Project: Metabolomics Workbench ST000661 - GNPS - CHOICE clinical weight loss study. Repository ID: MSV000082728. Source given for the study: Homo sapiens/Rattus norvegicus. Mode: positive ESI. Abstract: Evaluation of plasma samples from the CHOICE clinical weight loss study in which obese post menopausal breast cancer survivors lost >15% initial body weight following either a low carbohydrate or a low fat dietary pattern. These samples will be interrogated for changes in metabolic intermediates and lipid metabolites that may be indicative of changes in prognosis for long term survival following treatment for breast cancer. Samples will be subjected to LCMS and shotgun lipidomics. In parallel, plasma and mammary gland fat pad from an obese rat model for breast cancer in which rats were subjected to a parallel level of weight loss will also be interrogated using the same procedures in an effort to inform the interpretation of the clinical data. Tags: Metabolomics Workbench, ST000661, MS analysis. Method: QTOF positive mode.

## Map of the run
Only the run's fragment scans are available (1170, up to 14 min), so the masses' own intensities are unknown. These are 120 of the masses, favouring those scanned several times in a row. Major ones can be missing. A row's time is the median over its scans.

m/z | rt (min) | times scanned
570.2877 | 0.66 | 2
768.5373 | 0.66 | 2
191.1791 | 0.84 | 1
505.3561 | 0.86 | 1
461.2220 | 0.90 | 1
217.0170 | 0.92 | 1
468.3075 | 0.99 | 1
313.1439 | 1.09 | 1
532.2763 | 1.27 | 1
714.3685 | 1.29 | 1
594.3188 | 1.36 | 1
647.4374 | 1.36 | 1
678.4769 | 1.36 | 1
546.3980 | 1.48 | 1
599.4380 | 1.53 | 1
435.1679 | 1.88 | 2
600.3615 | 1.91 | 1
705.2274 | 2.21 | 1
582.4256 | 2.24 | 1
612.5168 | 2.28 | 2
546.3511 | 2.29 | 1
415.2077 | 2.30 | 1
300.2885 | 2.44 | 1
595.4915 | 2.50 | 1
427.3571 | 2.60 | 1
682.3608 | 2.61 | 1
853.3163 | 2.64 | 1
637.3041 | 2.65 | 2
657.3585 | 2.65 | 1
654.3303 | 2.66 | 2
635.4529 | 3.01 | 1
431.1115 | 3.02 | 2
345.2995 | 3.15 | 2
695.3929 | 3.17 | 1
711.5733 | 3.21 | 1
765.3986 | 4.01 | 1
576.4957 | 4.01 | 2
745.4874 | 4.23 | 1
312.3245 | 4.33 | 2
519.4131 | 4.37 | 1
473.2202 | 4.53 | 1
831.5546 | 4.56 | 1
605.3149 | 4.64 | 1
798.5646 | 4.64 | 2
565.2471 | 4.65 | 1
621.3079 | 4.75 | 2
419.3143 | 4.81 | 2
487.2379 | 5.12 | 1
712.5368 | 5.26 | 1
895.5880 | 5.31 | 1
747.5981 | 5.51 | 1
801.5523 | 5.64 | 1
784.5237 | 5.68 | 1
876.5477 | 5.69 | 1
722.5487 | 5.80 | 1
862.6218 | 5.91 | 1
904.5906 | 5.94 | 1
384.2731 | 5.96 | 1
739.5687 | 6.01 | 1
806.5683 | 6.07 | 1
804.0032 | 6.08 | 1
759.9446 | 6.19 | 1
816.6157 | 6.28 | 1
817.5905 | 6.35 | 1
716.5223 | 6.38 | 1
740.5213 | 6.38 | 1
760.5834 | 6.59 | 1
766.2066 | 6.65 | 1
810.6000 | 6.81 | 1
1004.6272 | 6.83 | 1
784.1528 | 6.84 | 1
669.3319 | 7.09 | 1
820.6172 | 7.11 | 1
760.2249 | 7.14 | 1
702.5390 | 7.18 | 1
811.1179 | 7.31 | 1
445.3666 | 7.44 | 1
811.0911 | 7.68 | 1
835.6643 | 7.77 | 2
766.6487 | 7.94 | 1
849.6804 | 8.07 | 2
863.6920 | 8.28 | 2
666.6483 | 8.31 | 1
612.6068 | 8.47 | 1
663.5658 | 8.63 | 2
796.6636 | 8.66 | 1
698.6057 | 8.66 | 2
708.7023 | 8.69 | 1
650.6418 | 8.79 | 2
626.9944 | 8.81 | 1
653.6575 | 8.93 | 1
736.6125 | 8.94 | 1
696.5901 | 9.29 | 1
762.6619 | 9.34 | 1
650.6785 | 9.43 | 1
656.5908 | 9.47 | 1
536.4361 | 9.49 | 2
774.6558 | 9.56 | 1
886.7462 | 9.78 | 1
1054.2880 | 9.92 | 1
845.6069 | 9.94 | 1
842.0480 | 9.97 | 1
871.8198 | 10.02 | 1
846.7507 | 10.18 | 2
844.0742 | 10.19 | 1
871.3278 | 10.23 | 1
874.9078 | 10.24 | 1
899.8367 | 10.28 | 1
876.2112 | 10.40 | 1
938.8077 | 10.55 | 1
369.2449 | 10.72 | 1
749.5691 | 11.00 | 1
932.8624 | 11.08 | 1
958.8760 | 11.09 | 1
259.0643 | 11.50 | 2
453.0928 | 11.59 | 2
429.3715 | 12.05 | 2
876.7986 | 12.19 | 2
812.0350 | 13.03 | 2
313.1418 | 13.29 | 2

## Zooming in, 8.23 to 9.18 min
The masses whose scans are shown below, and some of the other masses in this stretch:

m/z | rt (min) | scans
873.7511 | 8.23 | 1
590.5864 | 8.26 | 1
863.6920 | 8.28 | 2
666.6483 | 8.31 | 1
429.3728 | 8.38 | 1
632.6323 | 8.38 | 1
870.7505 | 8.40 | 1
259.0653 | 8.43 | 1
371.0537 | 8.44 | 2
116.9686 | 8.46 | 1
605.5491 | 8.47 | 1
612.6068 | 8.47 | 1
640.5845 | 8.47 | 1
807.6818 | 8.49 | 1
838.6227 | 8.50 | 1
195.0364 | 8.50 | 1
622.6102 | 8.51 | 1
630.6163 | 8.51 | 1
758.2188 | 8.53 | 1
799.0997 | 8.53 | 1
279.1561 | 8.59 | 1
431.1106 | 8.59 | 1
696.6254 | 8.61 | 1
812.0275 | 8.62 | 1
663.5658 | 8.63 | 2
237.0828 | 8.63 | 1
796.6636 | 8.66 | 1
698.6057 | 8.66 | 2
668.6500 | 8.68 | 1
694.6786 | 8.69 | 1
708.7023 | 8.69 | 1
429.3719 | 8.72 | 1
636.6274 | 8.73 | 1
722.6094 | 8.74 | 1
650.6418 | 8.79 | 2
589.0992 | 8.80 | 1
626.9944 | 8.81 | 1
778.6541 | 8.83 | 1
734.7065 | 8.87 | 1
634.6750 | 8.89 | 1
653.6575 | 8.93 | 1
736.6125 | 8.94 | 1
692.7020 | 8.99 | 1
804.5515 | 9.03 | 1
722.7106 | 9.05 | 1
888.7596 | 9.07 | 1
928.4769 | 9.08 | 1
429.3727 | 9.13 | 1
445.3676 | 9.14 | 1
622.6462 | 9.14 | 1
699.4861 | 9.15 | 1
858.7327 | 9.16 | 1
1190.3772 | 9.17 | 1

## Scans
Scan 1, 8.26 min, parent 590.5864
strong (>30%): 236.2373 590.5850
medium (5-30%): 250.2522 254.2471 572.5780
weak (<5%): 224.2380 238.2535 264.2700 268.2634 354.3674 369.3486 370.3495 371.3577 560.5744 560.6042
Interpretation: Composition C39H76NO2+; not identified further. Confidence 0.99. Likely class: Sphingolipids.
Assigned peaks: 224.2380 C15H30N+; 236.2373 C16H30N+; 250.2522 C17H32N+; 254.2471 C16H32NO+; 264.2700 C18H34N+; 268.2634 C17H34NO+; 572.5780 C39H74NO+; 590.5850 C39H76NO2+ precursor

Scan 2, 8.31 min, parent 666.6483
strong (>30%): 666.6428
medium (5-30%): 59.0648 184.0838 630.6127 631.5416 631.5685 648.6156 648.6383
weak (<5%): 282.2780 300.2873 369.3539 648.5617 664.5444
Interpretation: Reads as inorganic or metal-containing ion. A better scan would help confirm this. Confidence 0.77.

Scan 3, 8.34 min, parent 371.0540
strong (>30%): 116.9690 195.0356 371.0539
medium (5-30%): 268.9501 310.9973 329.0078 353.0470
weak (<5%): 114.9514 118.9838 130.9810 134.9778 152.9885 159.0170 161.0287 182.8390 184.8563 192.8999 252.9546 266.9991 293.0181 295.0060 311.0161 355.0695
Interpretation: Reads as metal adduct ion. Confidence 0.78.

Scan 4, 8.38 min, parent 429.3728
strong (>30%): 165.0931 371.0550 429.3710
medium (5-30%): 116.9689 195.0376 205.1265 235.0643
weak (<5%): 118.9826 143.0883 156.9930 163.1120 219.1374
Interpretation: Composition C29H49O2+; not identified further. A better scan would help confirm this. Much of the strong signal is not assigned to this ion.

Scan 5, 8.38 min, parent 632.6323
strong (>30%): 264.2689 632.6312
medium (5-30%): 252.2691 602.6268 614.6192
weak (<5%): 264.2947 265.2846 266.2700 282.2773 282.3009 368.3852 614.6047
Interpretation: Best ion formula, uncertain: C42H82NO2+. Another ion of the same compound would help confirm this. Confidence 0.88.
Assigned peaks: 252.2691 C17H34N+; 264.2689 C18H34N+; 602.6268 C41H80NO+; 632.6312 C42H82NO2+ precursor

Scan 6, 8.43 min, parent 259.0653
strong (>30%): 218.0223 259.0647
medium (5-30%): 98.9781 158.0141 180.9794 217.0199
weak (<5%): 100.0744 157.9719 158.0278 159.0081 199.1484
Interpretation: Probably not a sample metabolite as such: iron adduct ion, FeC13H17NO+. Confidence 0.67.

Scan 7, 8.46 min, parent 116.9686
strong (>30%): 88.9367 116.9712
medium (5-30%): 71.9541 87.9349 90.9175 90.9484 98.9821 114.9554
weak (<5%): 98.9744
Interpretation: Reads as inorganic or metal-containing ion. Confidence 0.80.

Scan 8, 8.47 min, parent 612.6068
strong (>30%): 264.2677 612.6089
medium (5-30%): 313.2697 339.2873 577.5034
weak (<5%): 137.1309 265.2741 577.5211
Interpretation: Ranked ion formulas (unconfirmed): C42H78NO+ 0.20. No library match.

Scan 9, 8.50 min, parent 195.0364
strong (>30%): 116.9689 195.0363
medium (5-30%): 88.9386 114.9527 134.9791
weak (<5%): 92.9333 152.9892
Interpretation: Reads as inorganic or metal-containing ion. Confidence 0.80.

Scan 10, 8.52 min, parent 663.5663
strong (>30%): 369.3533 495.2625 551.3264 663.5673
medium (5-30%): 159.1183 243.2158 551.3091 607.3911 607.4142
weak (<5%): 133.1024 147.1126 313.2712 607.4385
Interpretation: Composition C45H75O3+; not identified further. A better scan would help confirm this.

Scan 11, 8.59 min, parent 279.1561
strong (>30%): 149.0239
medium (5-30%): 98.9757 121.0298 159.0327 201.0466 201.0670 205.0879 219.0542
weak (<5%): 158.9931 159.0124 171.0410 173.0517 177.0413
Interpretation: Probably not a sample metabolite as such: calcium adduct ion, CaC10H27N2O4+. Confidence 0.73.

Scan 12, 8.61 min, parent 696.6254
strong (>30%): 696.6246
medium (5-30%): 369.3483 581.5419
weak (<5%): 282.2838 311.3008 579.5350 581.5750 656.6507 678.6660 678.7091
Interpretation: Composition C44H83NNaO3+; not identified further. Another ion of the same compound would help confirm this.

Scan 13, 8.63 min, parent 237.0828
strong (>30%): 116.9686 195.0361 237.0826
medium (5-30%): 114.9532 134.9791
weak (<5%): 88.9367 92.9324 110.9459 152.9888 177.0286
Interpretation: Reads as inorganic or metal-containing ion. Confidence 0.93.

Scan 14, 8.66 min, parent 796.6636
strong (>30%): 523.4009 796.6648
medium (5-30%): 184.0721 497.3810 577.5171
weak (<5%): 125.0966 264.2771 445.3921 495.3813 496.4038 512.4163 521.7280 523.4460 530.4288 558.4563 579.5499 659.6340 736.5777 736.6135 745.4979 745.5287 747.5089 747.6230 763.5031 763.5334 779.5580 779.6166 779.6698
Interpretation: C47H90NO8+; most likely C47H86O8 as [M+NH4]+. No structure assigned. Confidence 0.90. Likely class: Glycerolipids.
Assigned peaks: 497.3810 C29H53O6+; 523.4009 C31H55O6+; 577.5171 C37H69O4+; 736.6135 C44H82NO7+; 796.6648 C47H90NO8+ precursor
Structure candidates for C47H86O8 [M+NH4]+, most likely first: CCCCCCCCC=CCCCCCCCC(=O)OCC(COC(=O)CCCCCCCCCCCCCCC)OC(=O)CCCCCCCC(=O)OC (in silico) 10%; CCCCCCCCC=CCCCCCCCC(=O)OC(COC(=O)CCCCCCCCCCCCCCC)COC(=O)CCCCCCCC(=O)OC (in silico) 8%; other 82%

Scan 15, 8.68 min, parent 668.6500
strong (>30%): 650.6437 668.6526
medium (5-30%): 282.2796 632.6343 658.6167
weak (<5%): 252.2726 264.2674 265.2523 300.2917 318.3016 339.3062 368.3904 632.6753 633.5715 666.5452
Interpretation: Tentatively the lipid Cer 42:0;O3 (C42H85NO4, [M+H]+). Confidence 0.57.
Assigned peaks: 264.2674 C18H34N+; 265.2523 C18H33O+; 282.2796 C18H36NO+; 300.2917 C18H38NO2+; 318.3016 C18H40NO3+; 632.6343 C42H82NO2+; 650.6437 C42H84NO3+; 668.6526 C42H86NO4+ precursor

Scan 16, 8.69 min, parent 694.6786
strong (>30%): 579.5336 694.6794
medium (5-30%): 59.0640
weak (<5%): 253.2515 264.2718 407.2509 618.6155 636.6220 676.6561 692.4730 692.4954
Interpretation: Reads as inorganic or metal-containing ion. Confidence 0.80.

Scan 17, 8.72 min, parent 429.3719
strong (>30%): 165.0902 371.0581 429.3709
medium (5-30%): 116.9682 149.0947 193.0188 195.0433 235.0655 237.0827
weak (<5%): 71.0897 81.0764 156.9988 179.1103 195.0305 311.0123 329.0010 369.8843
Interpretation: Composition C29H49O2+; not identified further. A better scan would help confirm this.

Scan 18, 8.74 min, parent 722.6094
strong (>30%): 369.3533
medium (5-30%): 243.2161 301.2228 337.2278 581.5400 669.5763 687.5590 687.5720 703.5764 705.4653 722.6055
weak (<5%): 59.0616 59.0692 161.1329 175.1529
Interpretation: Probably CE 20:4;O2, C47H76O4, as [M+NH4]+. A better scan would help confirm this. Confidence 0.81.
Assigned peaks: 161.1329 C12H17+; 369.3533 C27H45+; 687.5720 C47H75O3+; 722.6055 C47H80NO4+ precursor

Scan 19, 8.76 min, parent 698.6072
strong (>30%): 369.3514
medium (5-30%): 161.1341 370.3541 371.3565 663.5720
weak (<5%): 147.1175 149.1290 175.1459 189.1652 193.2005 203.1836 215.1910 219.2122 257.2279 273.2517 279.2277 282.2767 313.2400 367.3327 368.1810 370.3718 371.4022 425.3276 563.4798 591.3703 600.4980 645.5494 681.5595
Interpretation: C45H80NO4+; most likely C45H76O4 as [M+NH4]+. No structure assigned. Confidence 0.89.
Assigned peaks: 369.3514 C27H45+; 663.5720 C45H75O3+

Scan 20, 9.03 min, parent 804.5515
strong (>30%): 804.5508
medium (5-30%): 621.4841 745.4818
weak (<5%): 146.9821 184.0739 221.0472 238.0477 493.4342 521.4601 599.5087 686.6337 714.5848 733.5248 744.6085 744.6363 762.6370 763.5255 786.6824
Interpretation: C44H80NNaO8P+; most likely C44H80NO8P as [M+Na]+. No structure assigned. Confidence 0.70. Likely class: Glycerophospholipids.
Assigned peaks: 146.9821 C2H5NaO4P+; 745.4818 C41H71NaO8P+; 804.5508 C44H80NNaO8P+ precursor

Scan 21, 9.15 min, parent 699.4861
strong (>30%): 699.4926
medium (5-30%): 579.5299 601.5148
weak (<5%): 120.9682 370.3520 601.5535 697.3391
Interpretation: C37H73NaO8P+; most likely C37H73O8P as [M+Na]+. No structure assigned. A better scan would help confirm this. Confidence 0.71.
Assigned peaks: 120.9682 C2H2O4P+; 579.5299 C35H72NaO4+; 601.5148 C37H70NaO4+; 699.4926 C37H73NaO8P+ precursor

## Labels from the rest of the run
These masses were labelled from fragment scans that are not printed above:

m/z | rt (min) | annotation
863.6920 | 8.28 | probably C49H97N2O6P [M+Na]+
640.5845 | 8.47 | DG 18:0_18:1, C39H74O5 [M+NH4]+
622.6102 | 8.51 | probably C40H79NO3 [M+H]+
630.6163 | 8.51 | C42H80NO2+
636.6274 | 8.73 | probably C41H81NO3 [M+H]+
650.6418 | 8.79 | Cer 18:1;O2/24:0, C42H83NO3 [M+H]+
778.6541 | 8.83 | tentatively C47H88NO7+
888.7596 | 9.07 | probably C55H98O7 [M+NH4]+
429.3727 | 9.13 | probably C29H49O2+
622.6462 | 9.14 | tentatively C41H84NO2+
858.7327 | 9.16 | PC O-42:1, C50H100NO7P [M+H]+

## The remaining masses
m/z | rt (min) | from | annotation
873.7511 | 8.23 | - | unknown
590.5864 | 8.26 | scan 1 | C39H76NO2+
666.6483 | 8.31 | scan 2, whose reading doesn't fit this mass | unknown
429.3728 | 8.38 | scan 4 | probably C29H49O2+ (the spectrum may be mixed)
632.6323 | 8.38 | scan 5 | tentatively C42H82NO2+
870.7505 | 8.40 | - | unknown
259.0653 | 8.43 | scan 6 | probably an iron adduct ion
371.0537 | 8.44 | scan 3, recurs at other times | probably a metal adduct ion (perhaps background, or a peak's tail)
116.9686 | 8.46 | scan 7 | probably an inorganic or metal-containing ion
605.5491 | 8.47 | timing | probably [M+H-H2O]+ of the molecule that gives 640.5845 (DG 18:0_18:1)
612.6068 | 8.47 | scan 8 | unknown
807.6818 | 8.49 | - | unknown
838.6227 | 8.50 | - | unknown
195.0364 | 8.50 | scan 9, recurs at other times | probably an inorganic or metal-containing ion (perhaps background, or a peak's tail)
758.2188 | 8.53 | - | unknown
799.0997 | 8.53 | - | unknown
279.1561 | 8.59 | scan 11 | probably a calcium adduct ion
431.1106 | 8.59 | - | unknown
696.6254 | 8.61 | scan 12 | probably C44H83NNaO3+
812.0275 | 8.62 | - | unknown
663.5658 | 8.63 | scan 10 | probably C45H75O3+
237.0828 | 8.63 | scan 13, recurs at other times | probably an inorganic or metal-containing ion (perhaps background, or a peak's tail)
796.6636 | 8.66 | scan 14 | probably C47H86O8 [M+NH4]+
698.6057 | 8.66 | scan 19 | probably C45H76O4 [M+NH4]+
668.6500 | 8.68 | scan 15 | tentatively Cer 42:0;O3, C42H85NO4 [M+H]+
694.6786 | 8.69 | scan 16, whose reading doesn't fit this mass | unknown
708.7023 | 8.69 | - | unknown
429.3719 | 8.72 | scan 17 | probably C29H49O2+
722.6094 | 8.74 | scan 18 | likely CE 20:4;O2, C47H76O4 [M+NH4]+
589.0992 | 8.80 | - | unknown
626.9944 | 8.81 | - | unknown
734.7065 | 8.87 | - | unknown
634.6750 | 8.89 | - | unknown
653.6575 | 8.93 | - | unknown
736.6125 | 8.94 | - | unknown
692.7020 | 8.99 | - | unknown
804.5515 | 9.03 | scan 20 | probably C44H80NO8P [M+Na]+
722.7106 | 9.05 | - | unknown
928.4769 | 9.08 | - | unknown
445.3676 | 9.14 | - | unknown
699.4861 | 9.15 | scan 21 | probably C37H73O8P [M+Na]+
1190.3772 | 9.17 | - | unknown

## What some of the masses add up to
- At 8.47 min, 2 masses probably come from one molecule, DG 18:0_18:1 (C39H74O5): 640.5845 [M+NH4]+ and 605.5491 [M+H-H2O]+.